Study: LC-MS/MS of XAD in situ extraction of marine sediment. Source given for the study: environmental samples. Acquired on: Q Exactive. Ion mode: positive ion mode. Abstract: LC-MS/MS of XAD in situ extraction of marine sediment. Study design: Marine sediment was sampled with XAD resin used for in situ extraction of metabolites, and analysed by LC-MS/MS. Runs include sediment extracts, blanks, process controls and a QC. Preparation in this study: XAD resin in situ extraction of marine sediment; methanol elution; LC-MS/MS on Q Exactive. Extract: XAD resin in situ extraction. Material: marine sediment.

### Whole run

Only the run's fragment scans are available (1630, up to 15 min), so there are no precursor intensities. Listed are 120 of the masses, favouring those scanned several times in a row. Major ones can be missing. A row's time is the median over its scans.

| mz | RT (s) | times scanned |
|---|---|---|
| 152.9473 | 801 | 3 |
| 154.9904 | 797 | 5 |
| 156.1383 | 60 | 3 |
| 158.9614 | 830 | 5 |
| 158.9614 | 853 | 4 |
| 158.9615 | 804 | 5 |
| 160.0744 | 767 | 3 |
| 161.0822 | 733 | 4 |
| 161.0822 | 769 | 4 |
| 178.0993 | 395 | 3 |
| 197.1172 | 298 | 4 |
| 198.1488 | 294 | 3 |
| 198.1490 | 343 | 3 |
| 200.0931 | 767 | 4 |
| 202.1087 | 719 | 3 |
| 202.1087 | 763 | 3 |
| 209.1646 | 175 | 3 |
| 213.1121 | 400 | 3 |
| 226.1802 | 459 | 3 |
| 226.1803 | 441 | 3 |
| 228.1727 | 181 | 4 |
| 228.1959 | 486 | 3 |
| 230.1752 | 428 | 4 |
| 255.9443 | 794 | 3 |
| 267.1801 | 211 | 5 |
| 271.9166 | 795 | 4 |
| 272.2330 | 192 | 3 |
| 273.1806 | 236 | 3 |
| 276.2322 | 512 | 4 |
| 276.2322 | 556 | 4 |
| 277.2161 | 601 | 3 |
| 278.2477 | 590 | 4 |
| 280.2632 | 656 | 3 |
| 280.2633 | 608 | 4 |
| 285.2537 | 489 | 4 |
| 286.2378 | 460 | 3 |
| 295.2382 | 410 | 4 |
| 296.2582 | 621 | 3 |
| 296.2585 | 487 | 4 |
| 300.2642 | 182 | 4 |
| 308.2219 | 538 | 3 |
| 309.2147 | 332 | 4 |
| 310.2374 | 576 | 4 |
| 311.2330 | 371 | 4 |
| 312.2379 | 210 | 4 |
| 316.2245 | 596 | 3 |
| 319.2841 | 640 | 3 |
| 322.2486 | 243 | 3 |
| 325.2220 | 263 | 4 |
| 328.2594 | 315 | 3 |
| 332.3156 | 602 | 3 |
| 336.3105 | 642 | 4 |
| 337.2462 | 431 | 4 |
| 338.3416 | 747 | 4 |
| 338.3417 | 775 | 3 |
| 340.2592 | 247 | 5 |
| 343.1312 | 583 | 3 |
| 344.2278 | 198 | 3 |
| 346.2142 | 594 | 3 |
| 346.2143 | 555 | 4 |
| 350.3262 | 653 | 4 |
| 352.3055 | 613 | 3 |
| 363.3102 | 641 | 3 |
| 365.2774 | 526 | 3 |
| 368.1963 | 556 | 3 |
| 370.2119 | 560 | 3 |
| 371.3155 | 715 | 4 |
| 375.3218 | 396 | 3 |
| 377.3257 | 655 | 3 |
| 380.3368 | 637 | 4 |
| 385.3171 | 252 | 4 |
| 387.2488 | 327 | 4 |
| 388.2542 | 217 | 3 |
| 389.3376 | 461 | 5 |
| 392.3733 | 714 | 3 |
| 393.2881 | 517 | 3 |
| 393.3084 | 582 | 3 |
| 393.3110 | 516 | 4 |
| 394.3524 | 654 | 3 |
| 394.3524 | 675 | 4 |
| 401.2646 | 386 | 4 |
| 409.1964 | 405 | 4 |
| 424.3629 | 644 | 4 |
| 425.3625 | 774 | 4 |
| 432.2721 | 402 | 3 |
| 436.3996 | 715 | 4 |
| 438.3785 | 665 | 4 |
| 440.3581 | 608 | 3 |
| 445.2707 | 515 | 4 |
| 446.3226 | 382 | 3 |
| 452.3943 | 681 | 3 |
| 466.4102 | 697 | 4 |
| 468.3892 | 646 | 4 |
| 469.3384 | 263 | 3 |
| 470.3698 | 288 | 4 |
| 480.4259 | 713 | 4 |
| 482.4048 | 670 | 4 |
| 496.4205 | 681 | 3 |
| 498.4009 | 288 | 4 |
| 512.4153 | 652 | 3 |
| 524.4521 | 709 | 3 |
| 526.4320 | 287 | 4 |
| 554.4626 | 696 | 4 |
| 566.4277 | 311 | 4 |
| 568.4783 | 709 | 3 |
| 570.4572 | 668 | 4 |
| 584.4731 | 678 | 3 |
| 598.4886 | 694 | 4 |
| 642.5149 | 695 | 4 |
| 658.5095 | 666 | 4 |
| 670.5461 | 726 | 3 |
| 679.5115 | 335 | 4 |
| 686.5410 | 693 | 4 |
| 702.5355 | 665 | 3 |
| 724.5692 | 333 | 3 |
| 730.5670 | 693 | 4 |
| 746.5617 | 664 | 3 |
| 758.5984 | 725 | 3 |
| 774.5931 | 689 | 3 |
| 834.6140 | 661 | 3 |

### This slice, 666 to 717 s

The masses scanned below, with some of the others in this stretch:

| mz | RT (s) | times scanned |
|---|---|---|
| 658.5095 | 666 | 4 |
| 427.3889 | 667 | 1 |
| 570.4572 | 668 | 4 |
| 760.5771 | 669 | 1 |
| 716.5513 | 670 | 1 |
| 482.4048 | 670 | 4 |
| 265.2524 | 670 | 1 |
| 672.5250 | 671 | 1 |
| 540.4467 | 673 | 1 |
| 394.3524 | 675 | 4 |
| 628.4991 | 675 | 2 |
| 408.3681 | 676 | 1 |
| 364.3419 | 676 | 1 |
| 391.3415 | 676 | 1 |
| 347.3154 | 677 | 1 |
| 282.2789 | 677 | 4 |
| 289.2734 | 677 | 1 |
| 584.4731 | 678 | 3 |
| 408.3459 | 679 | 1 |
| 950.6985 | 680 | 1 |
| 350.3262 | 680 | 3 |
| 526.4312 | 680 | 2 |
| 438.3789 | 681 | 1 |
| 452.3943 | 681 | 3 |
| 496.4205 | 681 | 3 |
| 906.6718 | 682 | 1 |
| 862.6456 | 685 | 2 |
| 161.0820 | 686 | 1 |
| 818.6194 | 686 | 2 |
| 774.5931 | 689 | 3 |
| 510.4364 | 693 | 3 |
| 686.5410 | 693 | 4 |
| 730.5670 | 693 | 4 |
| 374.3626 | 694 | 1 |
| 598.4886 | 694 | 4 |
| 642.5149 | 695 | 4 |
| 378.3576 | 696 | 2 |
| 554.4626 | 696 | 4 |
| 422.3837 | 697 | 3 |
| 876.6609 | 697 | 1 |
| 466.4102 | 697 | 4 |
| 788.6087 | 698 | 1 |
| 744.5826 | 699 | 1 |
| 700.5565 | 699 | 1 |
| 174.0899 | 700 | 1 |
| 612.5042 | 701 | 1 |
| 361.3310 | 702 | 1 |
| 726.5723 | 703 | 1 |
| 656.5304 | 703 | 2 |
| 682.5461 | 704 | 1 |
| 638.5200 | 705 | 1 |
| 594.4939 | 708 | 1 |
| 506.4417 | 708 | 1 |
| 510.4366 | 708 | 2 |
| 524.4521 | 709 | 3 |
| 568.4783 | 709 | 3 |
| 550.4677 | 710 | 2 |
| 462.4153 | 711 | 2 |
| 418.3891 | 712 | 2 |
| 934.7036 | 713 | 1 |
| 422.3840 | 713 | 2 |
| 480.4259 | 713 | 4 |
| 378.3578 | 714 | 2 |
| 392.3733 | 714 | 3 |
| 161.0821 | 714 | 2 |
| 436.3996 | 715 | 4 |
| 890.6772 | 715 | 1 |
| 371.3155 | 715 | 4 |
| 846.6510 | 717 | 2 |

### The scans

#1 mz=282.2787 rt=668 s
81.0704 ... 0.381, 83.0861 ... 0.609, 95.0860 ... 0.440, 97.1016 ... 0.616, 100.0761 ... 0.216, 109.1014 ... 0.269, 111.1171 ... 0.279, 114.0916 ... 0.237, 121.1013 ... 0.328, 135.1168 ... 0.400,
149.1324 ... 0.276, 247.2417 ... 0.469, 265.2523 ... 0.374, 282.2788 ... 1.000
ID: Tentatively the lipid FA 18:1 amide (C18H35NO, [M+H]+). Estimated probability 0.64.
Annotated peaks: 81.0704 = C6H9+ | 83.0861 = C6H11+ | 95.0860 = C7H11+ | 97.1016 = C7H13+ | 100.0761 = C5H10NO+ | 109.1014 = C8H13+ | 111.1171 = C8H15+ | 114.0916 = C6H12NO+ | 121.1013 = C9H13+ | 135.1168 = C10H15+ | 149.1324 = C11H17+ | 247.2417 = C18H31+ (H2O + NH3 lost) | 265.2523 = C18H33O+ (NH3 lost) | 282.2788 = C18H36NO+ (precursor)

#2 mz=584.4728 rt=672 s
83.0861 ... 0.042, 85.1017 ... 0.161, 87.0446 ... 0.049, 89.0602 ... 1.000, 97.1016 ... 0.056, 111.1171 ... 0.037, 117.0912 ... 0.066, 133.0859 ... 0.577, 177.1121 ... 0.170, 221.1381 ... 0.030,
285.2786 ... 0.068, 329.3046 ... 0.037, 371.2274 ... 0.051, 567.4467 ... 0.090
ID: [M+NH4]+ of C30H62O9; a weak lead is CCCCCCCCCCCCCCOCCOCCOCCOCCOCCOCCOCCOCCO or something close to it. Estimated probability 0.65.
Annotated peaks: 83.0861 = C6H11+ | 85.1017 = C6H13+ | 87.0446 = C4H7O2+ | 89.0602 = C4H9O2+ | 97.1016 = C7H13+ | 117.0912 = C6H13O2+ | 133.0859 = C6H13O3+ | 177.1121 = C8H17O4+ | 285.2786 = C18H37O2+ | 371.2274 = C16H35O9+ | 567.4467 = C30H63O9+ (NH3 lost)

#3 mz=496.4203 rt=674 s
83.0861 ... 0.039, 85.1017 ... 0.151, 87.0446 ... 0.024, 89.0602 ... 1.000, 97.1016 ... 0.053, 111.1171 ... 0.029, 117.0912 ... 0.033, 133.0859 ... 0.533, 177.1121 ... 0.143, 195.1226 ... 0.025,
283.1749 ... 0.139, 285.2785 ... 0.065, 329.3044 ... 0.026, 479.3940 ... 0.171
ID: [M+NH4]+ of C26H54O7; a weak lead is 3,6,9,12,15,18-Hexaoxadotriacontan-1-ol, CCCCCCCCCCCCCCOCCOCCOCCOCCOCCOCCO or something close to it. Estimated probability 0.59.
Annotated peaks: 85.1017 = C6H13+ | 97.1016 = C7H13+ | 283.1749 = C12H27O7+ | 479.3940 = C26H55O7+ (NH3 lost)

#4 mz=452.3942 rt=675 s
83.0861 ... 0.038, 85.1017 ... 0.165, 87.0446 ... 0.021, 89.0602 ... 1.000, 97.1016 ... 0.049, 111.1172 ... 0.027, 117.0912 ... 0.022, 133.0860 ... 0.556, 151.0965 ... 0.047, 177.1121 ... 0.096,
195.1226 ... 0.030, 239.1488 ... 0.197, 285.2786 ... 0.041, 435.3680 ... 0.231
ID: [M+NH4]+ of C24H50O6; a weak lead is CCCCCCCCCCCCCCOCCOCCOCCOCCOCCO or something close to it. Estimated probability 0.56.
Annotated peaks: 85.1017 = C6H13+ | 97.1016 = C7H13+ | 151.0965 = C6H15O4+ | 239.1488 = C10H23O6+ | 435.3680 = C24H51O6+ (NH3 lost)

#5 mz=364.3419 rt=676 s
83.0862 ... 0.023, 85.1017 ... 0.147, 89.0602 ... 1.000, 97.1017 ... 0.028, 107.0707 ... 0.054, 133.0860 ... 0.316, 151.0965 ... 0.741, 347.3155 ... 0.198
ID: [M+NH4]+ of C20H42O4; a weak lead is 2-[2-(2-tetradecoxyethoxy)ethoxy]ethanol, CCCCCCCCCCCCCCOCCOCCOCCO or something close to it. Estimated probability 0.61.
Annotated peaks: 85.1017 = C6H13+ | 107.0707 = C4H11O3+ | 151.0965 = C6H15O4+ | 347.3155 = C20H43O4+ (NH3 lost)

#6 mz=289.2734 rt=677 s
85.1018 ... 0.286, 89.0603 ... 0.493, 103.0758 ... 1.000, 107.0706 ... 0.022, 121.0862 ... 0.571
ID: [M+H]+ of C17H36O3; a weak lead is 1-[2-(2-methoxyethoxy)ethoxy]dodecane, CCCCCCCCCCCCOCCOCCOC or something close to it. Estimated probability 0.64.
Annotated peaks: 85.1018 = C6H13+ | 103.0758 = C5H11O2+ | 121.0862 = C5H13O3+

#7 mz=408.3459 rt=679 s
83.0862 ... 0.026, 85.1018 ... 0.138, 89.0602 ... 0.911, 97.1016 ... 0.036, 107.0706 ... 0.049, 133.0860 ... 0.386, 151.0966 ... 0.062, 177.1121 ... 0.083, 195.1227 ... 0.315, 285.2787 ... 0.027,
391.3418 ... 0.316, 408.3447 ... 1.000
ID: Small ions: 151.0966 C6H15O4+, 133.0860 C6H13O3+, 107.0706 C4H11O3+, 89.0602 C4H9O2+, 85.1018 C6H13+. Commonly read as 133.0860 (polyethylene glycol unit), 89.0602 (polyethylene glycol unit), though other structures fit.

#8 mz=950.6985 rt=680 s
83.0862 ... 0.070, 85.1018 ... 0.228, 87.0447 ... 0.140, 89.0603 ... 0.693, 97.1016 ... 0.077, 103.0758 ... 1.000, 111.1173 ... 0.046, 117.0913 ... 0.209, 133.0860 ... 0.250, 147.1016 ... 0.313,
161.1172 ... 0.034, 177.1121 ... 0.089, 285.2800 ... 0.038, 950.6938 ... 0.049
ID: Small ions: 147.1016 C7H15O3+, 133.0860 C6H13O3+, 117.0913 C6H13O2+, 103.0758 C5H11O2+, 97.1016 C7H13+, 89.0603 C4H9O2+, 87.0447 C4H7O2+, 85.1018 C6H13+, 83.0862 C6H11+. Commonly read as 133.0860 (polyethylene glycol unit), 89.0603 (polyethylene glycol unit), though other structures fit.

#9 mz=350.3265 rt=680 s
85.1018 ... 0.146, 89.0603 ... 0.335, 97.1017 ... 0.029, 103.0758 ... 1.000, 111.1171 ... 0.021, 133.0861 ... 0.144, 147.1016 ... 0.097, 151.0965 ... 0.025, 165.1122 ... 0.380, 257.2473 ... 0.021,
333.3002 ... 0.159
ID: [M+NH4]+ of C19H40O4; a weak lead is 1-[2-[2-(2-methoxyethoxy)ethoxy]ethoxy]dodecane, CCCCCCCCCCCCOCCOCCOCCOC or something close to it. Estimated probability 0.59.
Annotated peaks: 85.1018 = C6H13+ | 103.0758 = C5H11O2+ | 147.1016 = C7H15O3+ | 165.1122 = C7H17O4+ | 333.3002 = C19H41O4+ (NH3 lost)

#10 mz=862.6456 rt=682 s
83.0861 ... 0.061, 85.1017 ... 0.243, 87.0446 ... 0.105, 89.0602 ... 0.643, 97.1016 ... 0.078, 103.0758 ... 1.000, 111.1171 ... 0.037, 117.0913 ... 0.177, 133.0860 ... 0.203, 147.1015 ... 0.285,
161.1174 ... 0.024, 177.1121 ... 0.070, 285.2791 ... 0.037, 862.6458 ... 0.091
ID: [M+NH4]+ of C43H88O15; a weak lead is CCCCCCCCCCCCCCCOCCOCCOCCOCCOCCOCCOCCOCCOCCOCCOCCOCCOCCOCCO or something close to it. Estimated probability 0.51.
Chance of each structure for C43H88O15 [M+NH4]+: CCCCCCCCCCCCCCCOCCOCCOCCOCCOCCOCCOCCOCCOCCOCCOCCOCCOCCOCCO 10% | CCCCCCCCCCCCCCOCCOCCOCCOCCOCCOCCOCCOCCOCCOCCOCCOCCOCCOCCOC (in silico) 9% | other 81%
Annotated peaks: 83.0861 = C6H11+ | 85.1017 = C6H13+ | 87.0446 = C4H7O2+ | 89.0602 = C4H9O2+ | 97.1016 = C7H13+ | 103.0758 = C5H11O2+ | 117.0913 = C6H13O2+ | 133.0860 = C6H13O3+ | 147.1015 = C7H15O3+ | 177.1121 = C8H17O4+ | 862.6458 = C43H92NO15+ (precursor)

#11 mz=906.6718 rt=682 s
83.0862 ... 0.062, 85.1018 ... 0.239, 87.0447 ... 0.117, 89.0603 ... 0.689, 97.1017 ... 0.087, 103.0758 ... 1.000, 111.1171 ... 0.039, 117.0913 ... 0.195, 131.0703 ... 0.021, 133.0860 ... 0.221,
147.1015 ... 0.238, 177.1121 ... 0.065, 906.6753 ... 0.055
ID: Ion formula probably C45H96NO16+. Estimated probability 0.51.
Annotated peaks: 83.0862 = C6H11+ | 85.1018 = C6H13+ | 87.0447 = C4H7O2+ | 89.0603 = C4H9O2+ | 97.1017 = C7H13+ | 103.0758 = C5H11O2+ | 117.0913 = C6H13O2+ | 133.0860 = C6H13O3+ | 147.1015 = C7H15O3+ | 177.1121 = C8H17O4+ | 906.6753 = C45H96NO16+ (precursor)

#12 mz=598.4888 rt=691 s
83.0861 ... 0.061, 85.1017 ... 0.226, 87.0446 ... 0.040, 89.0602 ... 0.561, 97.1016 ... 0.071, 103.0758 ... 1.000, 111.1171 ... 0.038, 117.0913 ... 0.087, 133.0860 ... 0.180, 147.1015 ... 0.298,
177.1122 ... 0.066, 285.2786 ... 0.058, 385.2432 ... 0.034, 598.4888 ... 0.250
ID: [M+NH4]+ of C31H64O9; a weak lead is CCCCCCCCCCCCCCOCCOCCOCCOCCOCCOCCOCCOCCOC or something close to it. Estimated probability 0.64. Class: Organooxygen compounds.
Annotated peaks: 83.0861 = C6H11+ | 85.1017 = C6H13+ | 97.1016 = C7H13+ | 103.0758 = C5H11O2+ | 117.0913 = C6H13O2+ | 147.1015 = C7H15O3+ | 285.2786 = C18H37O2+ | 598.4888 = C31H68NO9+ (precursor)

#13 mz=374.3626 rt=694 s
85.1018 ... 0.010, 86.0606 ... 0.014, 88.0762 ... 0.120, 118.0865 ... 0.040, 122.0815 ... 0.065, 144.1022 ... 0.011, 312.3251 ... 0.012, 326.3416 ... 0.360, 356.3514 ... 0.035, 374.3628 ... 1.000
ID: [M+H]+ of C22H47NO3; a weak lead is N,N-bis(2-hydroxyethyl)octadecan-1-amine oxide, CCCCCCCCCCCCCCCCCC[N+]([O-])(CCO)CCO or something close to it. Estimated probability 0.65.
Annotated peaks: 88.0762 = C4H10NO+ | 118.0865 = C5H12NO2+ | 122.0815 = C4H12NO3+ | 326.3416 = C21H44NO+ (CH4O2 lost) | 374.3628 = C22H48NO3+ (precursor)

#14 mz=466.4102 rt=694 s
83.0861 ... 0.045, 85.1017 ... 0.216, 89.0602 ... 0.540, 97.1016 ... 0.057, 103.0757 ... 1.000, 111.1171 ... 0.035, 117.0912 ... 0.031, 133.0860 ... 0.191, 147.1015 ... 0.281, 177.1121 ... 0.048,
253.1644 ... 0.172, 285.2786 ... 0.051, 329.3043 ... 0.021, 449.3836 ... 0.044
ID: [M+NH4]+ of C25H52O6; a weak lead is CCCCCCCCCCCCCCOCCOCCOCCOCCOCCOC or something close to it. Estimated probability 0.67.
Annotated peaks: 83.0861 = C6H11+ | 85.1017 = C6H13+ | 97.1016 = C7H13+ | 103.0757 = C5H11O2+ | 147.1015 = C7H15O3+ | 253.1644 = C11H25O6+ | 449.3836 = C25H53O6+ (NH3 lost)

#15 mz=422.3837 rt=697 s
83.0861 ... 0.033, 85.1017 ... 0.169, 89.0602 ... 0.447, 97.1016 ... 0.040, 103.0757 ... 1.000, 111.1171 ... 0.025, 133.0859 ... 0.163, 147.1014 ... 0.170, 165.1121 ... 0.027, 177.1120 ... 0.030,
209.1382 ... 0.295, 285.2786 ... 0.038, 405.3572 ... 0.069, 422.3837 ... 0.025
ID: C23H52NO5+; most likely C23H48O5 as [M+NH4]+. No structure assigned. This scan alone may not settle the call. Estimated probability 0.86.
Chance of each structure for C23H48O5 [M+NH4]+: 2-[2-[2-(2-pentadecoxyethoxy)ethoxy]ethoxy]ethanol, CCCCCCCCCCCCCCCOCCOCCOCCOCCO 42% | other 58%
Annotated peaks: 85.1017 = C6H13+ | 97.1016 = C7H13+ | 103.0757 = C5H11O2+ | 147.1014 = C7H15O3+ | 209.1382 = C9H21O5+ | 405.3572 = C23H49O5+ (NH3 lost) | 422.3837 = C23H52NO5+ (precursor)

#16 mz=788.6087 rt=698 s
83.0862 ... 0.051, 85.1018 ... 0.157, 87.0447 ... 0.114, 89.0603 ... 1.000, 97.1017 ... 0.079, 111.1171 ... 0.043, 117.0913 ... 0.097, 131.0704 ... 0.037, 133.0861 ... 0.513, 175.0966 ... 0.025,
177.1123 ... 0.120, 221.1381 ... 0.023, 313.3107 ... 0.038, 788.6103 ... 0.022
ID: [M+NH4]+ of C40H82O13; a weak lead is CCCCCCCCCCCCCCCCOCCOCCOCCOCCOCCOCCOCCOCCOCCOCCOCCOCCO or something close to it. Estimated probability 0.52.
Chance of each structure for C40H82O13 [M+NH4]+: CCCCCCCCCCCCCCCCOCCOCCOCCOCCOCCOCCOCCOCCOCCOCCOCCOCCO 38% | CCCCCCCCC(CCCCCC)COCCOCCOCCOCCOCCOCCOCCOCCOCCOCCOCCOCCO 5% | CCCCCCCCCCCCC(CC)COCCOCCOCCOCCOCCOCCOCCOCCOCCOCCOCCOCCO 4% | other 53%
Annotated peaks: 83.0862 = C6H11+ | 85.1018 = C6H13+ | 87.0447 = C4H7O2+ | 89.0603 = C4H9O2+ | 97.1017 = C7H13+ | 111.1171 = C8H15+ | 117.0913 = C6H13O2+ | 133.0861 = C6H13O3+ | 177.1123 = C8H17O4+ | 788.6103 = C40H86NO13+ (precursor)

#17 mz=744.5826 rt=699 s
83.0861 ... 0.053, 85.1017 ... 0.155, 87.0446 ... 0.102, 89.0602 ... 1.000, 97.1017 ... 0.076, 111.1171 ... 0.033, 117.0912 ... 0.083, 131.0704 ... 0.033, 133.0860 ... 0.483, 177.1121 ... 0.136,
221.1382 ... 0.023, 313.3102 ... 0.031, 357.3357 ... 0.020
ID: [M+NH4]+ of C38H78O12; a weak lead is CCCCCCCCCCCCCCCCOCCOCCOCCOCCOCCOCCOCCOCCOCCOCCOCCO or something close to it. Estimated probability 0.63.
Annotated peaks: 83.0861 = C6H11+ | 85.1017 = C6H13+ | 87.0446 = C4H7O2+ | 89.0602 = C4H9O2+ | 97.1017 = C7H13+ | 117.0912 = C6H13O2+ | 133.0860 = C6H13O3+ | 177.1121 = C8H17O4+

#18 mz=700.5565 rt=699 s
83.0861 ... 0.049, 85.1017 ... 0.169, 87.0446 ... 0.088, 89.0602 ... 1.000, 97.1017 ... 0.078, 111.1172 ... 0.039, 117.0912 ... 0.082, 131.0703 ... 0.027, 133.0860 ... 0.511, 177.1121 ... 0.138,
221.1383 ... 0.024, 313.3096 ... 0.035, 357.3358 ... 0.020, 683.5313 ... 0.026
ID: [M+NH4]+ of C36H74O11; a weak lead is CCCCCCCCCCCCCCCCOCCOCCOCCOCCOCCOCCOCCOCCOCCOCCO or something close to it. Estimated probability 0.51.
Annotated peaks: 83.0861 = C6H11+ | 85.1017 = C6H13+ | 87.0446 = C4H7O2+ | 89.0602 = C4H9O2+ | 97.1017 = C7H13+ | 117.0912 = C6H13O2+ | 133.0860 = C6H13O3+ | 177.1121 = C8H17O4+

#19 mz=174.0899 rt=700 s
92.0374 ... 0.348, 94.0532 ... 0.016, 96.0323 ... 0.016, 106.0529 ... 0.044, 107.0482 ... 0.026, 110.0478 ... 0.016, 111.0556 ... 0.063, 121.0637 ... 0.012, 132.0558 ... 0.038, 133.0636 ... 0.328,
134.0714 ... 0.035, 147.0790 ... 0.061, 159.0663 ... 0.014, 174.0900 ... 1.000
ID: Losses from the precursor: HCN to 147.0790. Small ions: 134.0714 C7H8N3+, 132.0558 C7H6N3+.

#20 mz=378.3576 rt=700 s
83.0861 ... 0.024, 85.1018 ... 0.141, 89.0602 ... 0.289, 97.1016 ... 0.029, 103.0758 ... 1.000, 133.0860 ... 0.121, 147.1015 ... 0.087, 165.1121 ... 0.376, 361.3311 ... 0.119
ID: [M+NH4]+ of C21H44O4; a weak lead is 1-[2-[2-(2-methoxyethoxy)ethoxy]ethoxy]tetradecane, CCCCCCCCCCCCCCOCCOCCOCCOC or something close to it. Estimated probability 0.60.
Annotated peaks: 85.1018 = C6H13+ | 103.0758 = C5H11O2+ | 147.1015 = C7H15O3+ | 165.1121 = C7H17O4+ | 361.3311 = C21H45O4+ (NH3 lost)

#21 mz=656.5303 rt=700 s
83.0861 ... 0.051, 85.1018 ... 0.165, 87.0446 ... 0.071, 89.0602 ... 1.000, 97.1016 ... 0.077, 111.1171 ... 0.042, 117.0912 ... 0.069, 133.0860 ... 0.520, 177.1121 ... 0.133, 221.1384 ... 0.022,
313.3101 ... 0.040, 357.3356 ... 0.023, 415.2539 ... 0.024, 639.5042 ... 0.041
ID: [M+NH4]+ of C34H70O10; a weak lead is CCCCCCCCCCCCCCCCOCCOCCOCCOCCOCCOCCOCCOCCOCCO or something close to it. Estimated probability 0.67.
Annotated peaks: 83.0861 = C6H11+ | 85.1018 = C6H13+ | 87.0446 = C4H7O2+ | 97.1016 = C7H13+ | 111.1171 = C8H15+ | 117.0912 = C6H13O2+ | 639.5042 = C34H71O10+ (NH3 lost)

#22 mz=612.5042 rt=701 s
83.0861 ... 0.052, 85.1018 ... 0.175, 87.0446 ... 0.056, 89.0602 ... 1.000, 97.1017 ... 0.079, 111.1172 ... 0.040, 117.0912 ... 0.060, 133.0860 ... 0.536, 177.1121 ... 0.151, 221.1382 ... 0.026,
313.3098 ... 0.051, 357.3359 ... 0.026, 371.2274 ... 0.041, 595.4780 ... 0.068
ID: [M+NH4]+ of C32H66O9; a weak lead is CCCCCCCCCCCCCCCCOCCOCCOCCOCCOCCOCCOCCOCCO or something close to it. Estimated probability 0.54.
Annotated peaks: 83.0861 = C6H11+ | 85.1018 = C6H13+ | 87.0446 = C4H7O2+ | 97.1017 = C7H13+ | 117.0912 = C6H13O2+ | 371.2274 = C16H35O9+ | 595.4780 = C32H67O9+ (NH3 lost)

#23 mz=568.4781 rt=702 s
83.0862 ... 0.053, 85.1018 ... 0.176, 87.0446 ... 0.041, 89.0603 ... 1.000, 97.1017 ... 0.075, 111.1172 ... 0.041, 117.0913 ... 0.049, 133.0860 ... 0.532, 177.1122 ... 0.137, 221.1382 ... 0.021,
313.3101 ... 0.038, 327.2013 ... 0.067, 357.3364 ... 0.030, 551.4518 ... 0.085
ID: [M+NH4]+ of C30H62O8; a weak lead is CCCCCCCCCCCCCCCCOCCOCCOCCOCCOCCOCCOCCO or something close to it. Estimated probability 0.70.
Annotated peaks: 83.0862 = C6H11+ | 85.1018 = C6H13+ | 87.0446 = C4H7O2+ | 97.1017 = C7H13+ | 111.1172 = C8H15+ | 117.0913 = C6H13O2+ | 327.2013 = C14H31O8+ | 551.4518 = C30H63O8+ (NH3 lost)

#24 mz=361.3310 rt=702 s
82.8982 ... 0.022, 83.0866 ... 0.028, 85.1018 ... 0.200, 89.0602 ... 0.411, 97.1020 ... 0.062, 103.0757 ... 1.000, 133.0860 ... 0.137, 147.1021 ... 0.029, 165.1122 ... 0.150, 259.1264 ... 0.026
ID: C21H45O4+; most likely C21H44O4 as [M+H]+. No structure assigned. Estimated probability 0.82.
Chance of each structure for C21H44O4 [M+H]+: 1-[2-[2-(2-methoxyethoxy)ethoxy]ethoxy]tetradecane, CCCCCCCCCCCCCCOCCOCCOCCOC 46% | other 54%
Annotated peaks: 85.1018 = C6H13+ | 97.1020 = C7H13+ | 103.0757 = C5H11O2+ | 165.1122 = C7H17O4+

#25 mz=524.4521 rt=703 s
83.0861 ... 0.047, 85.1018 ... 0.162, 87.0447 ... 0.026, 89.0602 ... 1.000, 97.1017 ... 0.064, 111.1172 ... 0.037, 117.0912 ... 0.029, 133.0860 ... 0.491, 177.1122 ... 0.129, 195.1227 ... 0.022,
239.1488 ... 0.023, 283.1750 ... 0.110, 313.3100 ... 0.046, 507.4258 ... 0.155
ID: [M+NH4]+ of C28H58O7; a weak lead is CCCCCCCCCCCCCCCCOCCOCCOCCOCCOCCOCCO or something close to it. Estimated probability 0.57. Class: Organooxygen compounds.
Annotated peaks: 83.0861 = C6H11+ | 85.1018 = C6H13+ | 97.1017 = C7H13+ | 283.1750 = C12H27O7+ | 507.4258 = C28H59O7+ (NH3 lost)

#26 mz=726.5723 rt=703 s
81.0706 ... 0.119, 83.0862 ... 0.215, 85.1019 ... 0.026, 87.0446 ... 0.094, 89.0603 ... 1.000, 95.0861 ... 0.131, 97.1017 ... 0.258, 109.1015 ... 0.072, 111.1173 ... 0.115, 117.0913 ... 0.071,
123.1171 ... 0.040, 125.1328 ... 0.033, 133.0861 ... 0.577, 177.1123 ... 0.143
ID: [M+NH4]+ of C38H76O11; a weak lead is CCCCCCCCC=CCCCCCCCCOCCOCCOCCOCCOCCOCCOCCOCCOCCOCCO or something close to it. Estimated probability 0.61.
Annotated peaks: 81.0706 = C6H9+ | 83.0862 = C6H11+ | 87.0446 = C4H7O2+ | 95.0861 = C7H11+ | 97.1017 = C7H13+ | 109.1015 = C8H13+ | 111.1173 = C8H15+ | 117.0913 = C6H13O2+ | 123.1171 = C9H15+

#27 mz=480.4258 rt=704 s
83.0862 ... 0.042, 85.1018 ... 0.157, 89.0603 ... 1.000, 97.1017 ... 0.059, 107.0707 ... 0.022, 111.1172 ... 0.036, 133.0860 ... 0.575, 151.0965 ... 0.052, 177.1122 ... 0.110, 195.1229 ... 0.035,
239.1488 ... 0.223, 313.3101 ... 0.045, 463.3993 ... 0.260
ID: [M+NH4]+ of C26H54O6; a weak lead is 2-[2-[2-[2-(2-hexadecoxyethoxy)ethoxy]ethoxy]ethoxy]ethanol, CCCCCCCCCCCCCCCCOCCOCCOCCOCCOCCO or something close to it. Estimated probability 0.69.
Annotated peaks: 83.0862 = C6H11+ | 85.1018 = C6H13+ | 97.1017 = C7H13+ | 151.0965 = C6H15O4+ | 239.1488 = C10H23O6+ | 463.3993 = C26H55O6+ (NH3 lost)

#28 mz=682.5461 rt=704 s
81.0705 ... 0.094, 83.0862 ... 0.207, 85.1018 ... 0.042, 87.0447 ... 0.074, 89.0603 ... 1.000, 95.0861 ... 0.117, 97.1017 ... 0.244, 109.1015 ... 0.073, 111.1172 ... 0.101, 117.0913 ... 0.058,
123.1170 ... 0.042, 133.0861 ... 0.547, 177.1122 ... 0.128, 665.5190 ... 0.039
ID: [M+NH4]+ of C36H72O10; a weak lead is CCCCCCCCC=CCCCCCCCCOCCOCCOCCOCCOCCOCCOCCOCCOCCO or something close to it. Estimated probability 0.60.
Annotated peaks: 81.0705 = C6H9+ | 83.0862 = C6H11+ | 85.1018 = C6H13+ | 87.0447 = C4H7O2+ | 95.0861 = C7H11+ | 97.1017 = C7H13+ | 109.1015 = C8H13+ | 111.1172 = C8H15+ | 117.0913 = C6H13O2+ | 123.1170 = C9H15+

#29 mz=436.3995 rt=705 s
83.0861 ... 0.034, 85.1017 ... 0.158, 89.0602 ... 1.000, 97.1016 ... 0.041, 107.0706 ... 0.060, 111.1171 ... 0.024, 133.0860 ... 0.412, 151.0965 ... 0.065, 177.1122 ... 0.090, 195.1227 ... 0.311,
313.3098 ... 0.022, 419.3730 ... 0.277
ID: Likely 2-[2-[2-(2-hexadecoxyethoxy)ethoxy]ethoxy]ethanol, CCCCCCCCCCCCCCCCOCCOCCOCCOCCO or a close isomer (C24H50O5, [M+NH4]+). Estimated probability 0.73.
Annotated peaks: 85.1017 = C6H13+ | 97.1016 = C7H13+ | 107.0706 = C4H11O3+ | 151.0965 = C6H15O4+ | 195.1227 = C8H19O5+ | 419.3730 = C24H51O5+ (NH3 lost)

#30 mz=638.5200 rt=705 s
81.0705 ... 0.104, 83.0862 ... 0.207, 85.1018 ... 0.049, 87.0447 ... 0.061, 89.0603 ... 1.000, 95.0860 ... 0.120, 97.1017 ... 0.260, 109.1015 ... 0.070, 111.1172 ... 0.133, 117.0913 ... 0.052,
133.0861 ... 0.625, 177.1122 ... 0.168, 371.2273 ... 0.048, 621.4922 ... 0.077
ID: [M+NH4]+ of C34H68O9; a weak lead is CCCCCCCCC=CCCCCCCCCOCCOCCOCCOCCOCCOCCOCCOCCO or something close to it. Estimated probability 0.52.
Annotated peaks: 81.0705 = C6H9+ | 83.0862 = C6H11+ | 85.1018 = C6H13+ | 87.0447 = C4H7O2+ | 95.0860 = C7H11+ | 97.1017 = C7H13+ | 109.1015 = C8H13+ | 111.1172 = C8H15+ | 117.0913 = C6H13O2+ | 371.2273 = C16H35O9+

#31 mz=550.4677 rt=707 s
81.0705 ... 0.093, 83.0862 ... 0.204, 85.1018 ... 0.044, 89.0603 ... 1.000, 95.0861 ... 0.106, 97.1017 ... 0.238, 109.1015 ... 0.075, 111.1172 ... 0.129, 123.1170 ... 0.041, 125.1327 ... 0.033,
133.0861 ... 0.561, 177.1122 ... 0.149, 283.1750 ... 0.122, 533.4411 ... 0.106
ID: [M+NH4]+ of C30H60O7; a weak lead is CCCCCCCCC=CCCCCCCCCOCCOCCOCCOCCOCCOCCO or something close to it. Estimated probability 0.57. Class: Organooxygen compounds.
Annotated peaks: 81.0705 = C6H9+ | 83.0862 = C6H11+ | 85.1018 = C6H13+ | 95.0861 = C7H11+ | 97.1017 = C7H13+ | 109.1015 = C8H13+ | 111.1172 = C8H15+ | 123.1170 = C9H15+ | 283.1750 = C12H27O7+ | 533.4411 = C30H61O7+ (NH3 lost)

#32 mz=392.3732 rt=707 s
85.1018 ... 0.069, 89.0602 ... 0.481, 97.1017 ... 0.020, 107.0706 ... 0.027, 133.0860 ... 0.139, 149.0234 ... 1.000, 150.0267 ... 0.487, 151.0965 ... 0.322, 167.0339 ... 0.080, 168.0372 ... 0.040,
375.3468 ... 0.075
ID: Ion formula probably C22H50NO4+.

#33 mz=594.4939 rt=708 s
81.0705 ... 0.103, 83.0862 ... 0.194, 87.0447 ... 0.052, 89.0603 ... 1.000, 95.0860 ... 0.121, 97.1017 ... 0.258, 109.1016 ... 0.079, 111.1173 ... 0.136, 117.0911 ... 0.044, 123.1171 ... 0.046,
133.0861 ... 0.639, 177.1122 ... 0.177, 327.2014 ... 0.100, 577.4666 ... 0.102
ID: [M+NH4]+ of C32H64O8; a weak lead is CCCCCCCCC=CCCCCCCCCOCCOCCOCCOCCOCCOCCOCCO or something close to it. Estimated probability 0.56.
Annotated peaks: 81.0705 = C6H9+ | 83.0862 = C6H11+ | 87.0447 = C4H7O2+ | 95.0860 = C7H11+ | 97.1017 = C7H13+ | 109.1016 = C8H13+ | 111.1173 = C8H15+ | 117.0911 = C6H13O2+ | 123.1171 = C9H15+ | 327.2014 = C14H31O8+

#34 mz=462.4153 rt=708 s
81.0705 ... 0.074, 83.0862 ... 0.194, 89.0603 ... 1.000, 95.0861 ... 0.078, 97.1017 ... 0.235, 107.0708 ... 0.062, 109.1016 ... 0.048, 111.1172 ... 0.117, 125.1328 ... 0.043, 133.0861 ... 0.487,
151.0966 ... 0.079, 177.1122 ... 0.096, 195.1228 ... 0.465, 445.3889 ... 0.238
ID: [M+NH4]+ of C26H52O5; a weak lead is 2-[2-[2-(2-octadec-9-enoxyethoxy)ethoxy]ethoxy]ethanol, CCCCCCCCC=CCCCCCCCCOCCOCCOCCOCCO or something close to it. Estimated probability 0.63.
Annotated peaks: 81.0705 = C6H9+ | 83.0862 = C6H11+ | 95.0861 = C7H11+ | 97.1017 = C7H13+ | 107.0708 = C4H11O3+ | 109.1016 = C8H13+ | 111.1172 = C8H15+ | 125.1328 = C9H17+ | 151.0966 = C6H15O4+ | 195.1228 = C8H19O5+ | 445.3889 = C26H53O5+ (NH3 lost)

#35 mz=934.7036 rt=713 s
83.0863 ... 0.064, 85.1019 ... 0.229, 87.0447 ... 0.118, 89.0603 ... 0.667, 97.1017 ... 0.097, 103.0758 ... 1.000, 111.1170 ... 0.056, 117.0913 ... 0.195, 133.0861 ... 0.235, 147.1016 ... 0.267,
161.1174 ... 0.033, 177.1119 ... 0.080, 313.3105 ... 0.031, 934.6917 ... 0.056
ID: Small ions: 147.1016 C7H15O3+, 133.0861 C6H13O3+, 117.0913 C6H13O2+, 111.1170 C8H15+, 103.0758 C5H11O2+, 97.1017 C7H13+, 89.0603 C4H9O2+, 87.0447 C4H7O2+, 85.1019 C6H13+, 83.0863 C6H11+. Commonly read as 133.0861 (polyethylene glycol unit), 89.0603 (polyethylene glycol unit), though other structures fit.

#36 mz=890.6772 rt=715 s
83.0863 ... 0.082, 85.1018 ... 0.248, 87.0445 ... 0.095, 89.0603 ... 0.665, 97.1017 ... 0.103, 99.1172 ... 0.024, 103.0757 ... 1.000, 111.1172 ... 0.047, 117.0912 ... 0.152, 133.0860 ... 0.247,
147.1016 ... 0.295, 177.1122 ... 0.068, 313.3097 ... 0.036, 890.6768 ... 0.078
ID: C45H96NO15+; most likely C45H92O15 as [M+NH4]+. No structure assigned. Estimated probability 0.80.
Chance of each structure for C45H92O15 [M+NH4]+: CCCCCCCCCCCCCCCCCOCCOCCOCCOCCOCCOCCOCCOCCOCCOCCOCCOCCOCCOCCO 15% | CCCCCCCCCCCCCCCCOCCOCCOCCOCCOCCOCCOCCOCCOCCOCCOCCOCCOCCOCCOC (in silico) 10% | other 75%
Annotated peaks: 83.0863 = C6H11+ | 85.1018 = C6H13+ | 87.0445 = C4H7O2+ | 89.0603 = C4H9O2+ | 97.1017 = C7H13+ | 103.0757 = C5H11O2+ | 111.1172 = C8H15+ | 117.0912 = C6H13O2+ | 133.0860 = C6H13O3+ | 147.1016 = C7H15O3+ | 177.1122 = C8H17O4+ | 890.6768 = C45H96NO15+ (precursor)

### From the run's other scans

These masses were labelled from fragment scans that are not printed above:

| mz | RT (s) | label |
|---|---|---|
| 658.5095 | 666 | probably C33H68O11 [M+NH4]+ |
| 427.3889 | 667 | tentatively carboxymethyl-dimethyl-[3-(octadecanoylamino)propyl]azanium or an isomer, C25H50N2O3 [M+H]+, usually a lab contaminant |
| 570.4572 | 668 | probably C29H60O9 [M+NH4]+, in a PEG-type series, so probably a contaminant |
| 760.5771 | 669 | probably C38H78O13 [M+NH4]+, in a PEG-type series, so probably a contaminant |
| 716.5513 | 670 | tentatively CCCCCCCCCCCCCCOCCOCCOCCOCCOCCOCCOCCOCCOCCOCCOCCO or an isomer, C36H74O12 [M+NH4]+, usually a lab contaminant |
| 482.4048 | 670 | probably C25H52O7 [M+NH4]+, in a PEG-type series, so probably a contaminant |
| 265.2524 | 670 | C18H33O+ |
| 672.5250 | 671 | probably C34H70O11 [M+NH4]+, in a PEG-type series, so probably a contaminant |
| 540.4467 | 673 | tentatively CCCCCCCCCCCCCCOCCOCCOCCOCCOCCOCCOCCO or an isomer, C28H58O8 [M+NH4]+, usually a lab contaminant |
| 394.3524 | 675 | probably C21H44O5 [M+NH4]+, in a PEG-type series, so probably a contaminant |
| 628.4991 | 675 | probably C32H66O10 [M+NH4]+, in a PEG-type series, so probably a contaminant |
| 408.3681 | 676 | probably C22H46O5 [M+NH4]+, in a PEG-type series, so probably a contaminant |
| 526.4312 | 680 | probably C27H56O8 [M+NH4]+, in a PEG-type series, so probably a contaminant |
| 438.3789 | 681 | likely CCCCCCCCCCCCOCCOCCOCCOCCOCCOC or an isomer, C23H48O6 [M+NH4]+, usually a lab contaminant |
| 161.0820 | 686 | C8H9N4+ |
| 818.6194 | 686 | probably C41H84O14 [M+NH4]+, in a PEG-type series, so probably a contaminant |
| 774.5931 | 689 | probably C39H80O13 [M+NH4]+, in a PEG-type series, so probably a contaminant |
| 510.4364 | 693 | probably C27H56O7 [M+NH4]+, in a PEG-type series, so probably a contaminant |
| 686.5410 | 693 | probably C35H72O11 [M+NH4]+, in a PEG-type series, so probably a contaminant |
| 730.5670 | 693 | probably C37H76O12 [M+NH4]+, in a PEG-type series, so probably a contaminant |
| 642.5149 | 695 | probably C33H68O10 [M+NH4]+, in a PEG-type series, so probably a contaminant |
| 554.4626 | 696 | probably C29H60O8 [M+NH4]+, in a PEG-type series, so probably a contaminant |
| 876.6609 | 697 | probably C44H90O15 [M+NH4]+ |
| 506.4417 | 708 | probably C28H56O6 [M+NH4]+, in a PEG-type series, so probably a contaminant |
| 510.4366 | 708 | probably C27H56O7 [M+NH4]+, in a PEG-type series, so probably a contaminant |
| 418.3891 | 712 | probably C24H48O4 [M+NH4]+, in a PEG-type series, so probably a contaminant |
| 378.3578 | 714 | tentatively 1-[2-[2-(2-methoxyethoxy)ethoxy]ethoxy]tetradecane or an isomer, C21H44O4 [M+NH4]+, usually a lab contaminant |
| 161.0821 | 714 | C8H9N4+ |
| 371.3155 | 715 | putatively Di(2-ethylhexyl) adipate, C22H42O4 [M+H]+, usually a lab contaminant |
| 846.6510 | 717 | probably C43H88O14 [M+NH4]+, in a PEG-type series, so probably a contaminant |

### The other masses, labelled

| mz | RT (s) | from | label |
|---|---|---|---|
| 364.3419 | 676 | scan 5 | tentatively 2-[2-(2-tetradecoxyethoxy)ethoxy]ethanol or an isomer, C20H42O4 [M+NH4]+, usually a lab contaminant |
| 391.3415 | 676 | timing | probably [M+H]+ of the molecule that gives 408.3681 (C22H46O5), in a PEG-type series, so probably a contaminant |
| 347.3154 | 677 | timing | probably [M+H]+ of the molecule that gives 364.3419 (tentatively 2-[2-(2-tetradecoxyethoxy)ethoxy]ethanol or an isomer), usually a lab contaminant |
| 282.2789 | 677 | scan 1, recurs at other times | tentatively FA 18:1 amide, C18H35NO [M+H]+, usually a lab contaminant (perhaps background, or a peak's tail) |
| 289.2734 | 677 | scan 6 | tentatively 1-[2-(2-methoxyethoxy)ethoxy]dodecane or an isomer, C17H36O3 [M+H]+ |
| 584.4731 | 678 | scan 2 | tentatively CCCCCCCCCCCCCCOCCOCCOCCOCCOCCOCCOCCOCCO or an isomer, C30H62O9 [M+NH4]+, usually a lab contaminant |
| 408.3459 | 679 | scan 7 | no label |
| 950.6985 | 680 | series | probably a PEG-type polymer or detergent, in a series with steps of C2H4O |
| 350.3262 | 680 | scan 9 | tentatively 1-[2-[2-(2-methoxyethoxy)ethoxy]ethoxy]dodecane or an isomer, C19H40O4 [M+NH4]+, usually a lab contaminant |
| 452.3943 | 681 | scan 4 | tentatively CCCCCCCCCCCCCCOCCOCCOCCOCCOCCO or an isomer, C24H50O6 [M+NH4]+, usually a lab contaminant |
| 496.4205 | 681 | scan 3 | tentatively 3,6,9,12,15,18-Hexaoxadotriacontan-1-ol or an isomer, C26H54O7 [M+NH4]+, usually a lab contaminant |
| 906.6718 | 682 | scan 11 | tentatively C45H96NO16+, in a PEG-type series, so probably a contaminant |
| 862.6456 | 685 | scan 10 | tentatively CCCCCCCCCCCCCCCOCCOCCOCCOCCOCCOCCOCCOCCOCCOCCOCCOCCOCCOCCO or an isomer, C43H88O15 [M+NH4]+, usually a lab contaminant |
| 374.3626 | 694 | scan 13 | tentatively N,N-bis(2-hydroxyethyl)octadecan-1-amine oxide or an isomer, C22H47NO3 [M+H]+, usually a lab contaminant |
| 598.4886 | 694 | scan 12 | tentatively CCCCCCCCCCCCCCOCCOCCOCCOCCOCCOCCOCCOCCOC or an isomer, C31H64O9 [M+NH4]+, usually a lab contaminant |
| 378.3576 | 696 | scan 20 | tentatively 1-[2-[2-(2-methoxyethoxy)ethoxy]ethoxy]tetradecane or an isomer, C21H44O4 [M+NH4]+, usually a lab contaminant |
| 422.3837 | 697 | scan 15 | probably C23H48O5 [M+NH4]+, in a PEG-type series, so probably a contaminant |
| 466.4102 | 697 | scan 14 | tentatively CCCCCCCCCCCCCCOCCOCCOCCOCCOCCOC or an isomer, C25H52O6 [M+NH4]+, usually a lab contaminant |
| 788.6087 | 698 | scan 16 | tentatively CCCCCCCCCCCCCCCCOCCOCCOCCOCCOCCOCCOCCOCCOCCOCCOCCOCCO or an isomer, C40H82O13 [M+NH4]+, usually a lab contaminant |
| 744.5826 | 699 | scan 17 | tentatively CCCCCCCCCCCCCCCCOCCOCCOCCOCCOCCOCCOCCOCCOCCOCCOCCO or an isomer, C38H78O12 [M+NH4]+, usually a lab contaminant |
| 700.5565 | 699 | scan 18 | tentatively CCCCCCCCCCCCCCCCOCCOCCOCCOCCOCCOCCOCCOCCOCCOCCO or an isomer, C36H74O11 [M+NH4]+, usually a lab contaminant |
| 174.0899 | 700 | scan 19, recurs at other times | no label (perhaps background, or a peak's tail) |
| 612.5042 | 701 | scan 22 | tentatively CCCCCCCCCCCCCCCCOCCOCCOCCOCCOCCOCCOCCOCCO or an isomer, C32H66O9 [M+NH4]+, usually a lab contaminant |
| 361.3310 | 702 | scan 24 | probably C21H44O4 [M+H]+ |
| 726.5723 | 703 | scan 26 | tentatively CCCCCCCCC=CCCCCCCCCOCCOCCOCCOCCOCCOCCOCCOCCOCCOCCO or an isomer, C38H76O11 [M+NH4]+, usually a lab contaminant |
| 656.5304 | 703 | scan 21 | tentatively CCCCCCCCCCCCCCCCOCCOCCOCCOCCOCCOCCOCCOCCOCCO or an isomer, C34H70O10 [M+NH4]+, usually a lab contaminant |
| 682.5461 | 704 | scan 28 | tentatively CCCCCCCCC=CCCCCCCCCOCCOCCOCCOCCOCCOCCOCCOCCOCCO or an isomer, C36H72O10 [M+NH4]+, usually a lab contaminant |
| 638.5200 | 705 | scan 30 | tentatively CCCCCCCCC=CCCCCCCCCOCCOCCOCCOCCOCCOCCOCCOCCO or an isomer, C34H68O9 [M+NH4]+, usually a lab contaminant |
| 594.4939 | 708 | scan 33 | tentatively CCCCCCCCC=CCCCCCCCCOCCOCCOCCOCCOCCOCCOCCO or an isomer, C32H64O8 [M+NH4]+, usually a lab contaminant |
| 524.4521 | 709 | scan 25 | tentatively CCCCCCCCCCCCCCCCOCCOCCOCCOCCOCCOCCO or an isomer, C28H58O7 [M+NH4]+, usually a lab contaminant |
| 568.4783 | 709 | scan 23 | tentatively CCCCCCCCCCCCCCCCOCCOCCOCCOCCOCCOCCOCCO or an isomer, C30H62O8 [M+NH4]+, usually a lab contaminant |
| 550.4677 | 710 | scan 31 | tentatively CCCCCCCCC=CCCCCCCCCOCCOCCOCCOCCOCCOCCO or an isomer, C30H60O7 [M+NH4]+, usually a lab contaminant |
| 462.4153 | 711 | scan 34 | tentatively 2-[2-[2-(2-octadec-9-enoxyethoxy)ethoxy]ethoxy]ethanol or an isomer, C26H52O5 [M+NH4]+, usually a lab contaminant |
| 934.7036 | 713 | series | probably a PEG-type polymer or detergent, in a series with steps of C2H4O |
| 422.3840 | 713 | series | probably a PEG-type polymer or detergent, in a series with steps of C2H4O |
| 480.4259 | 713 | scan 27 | tentatively 2-[2-[2-[2-(2-hexadecoxyethoxy)ethoxy]ethoxy]ethoxy]ethanol or an isomer, C26H54O6 [M+NH4]+, usually a lab contaminant |
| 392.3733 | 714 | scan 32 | tentatively C22H50NO4+, in a PEG-type series, so probably a contaminant |
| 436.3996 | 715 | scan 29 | likely 2-[2-[2-(2-hexadecoxyethoxy)ethoxy]ethoxy]ethanol or an isomer, C24H50O5 [M+NH4]+, usually a lab contaminant |
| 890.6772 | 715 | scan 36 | probably C45H92O15 [M+NH4]+, in a PEG-type series, so probably a contaminant |

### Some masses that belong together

- At 676 s, 2 masses probably come from one molecule, C22H46O5, in a PEG-type series, so probably a contaminant: 408.3681 [M+NH4]+ and 391.3415 [M+H]+.
- At 676 s, 2 masses probably come from one molecule, tentatively 2-[2-(2-tetradecoxyethoxy)ethoxy]ethanol or an isomer (C20H42O4), usually a lab contaminant: 364.3419 [M+NH4]+ and 347.3154 [M+H]+.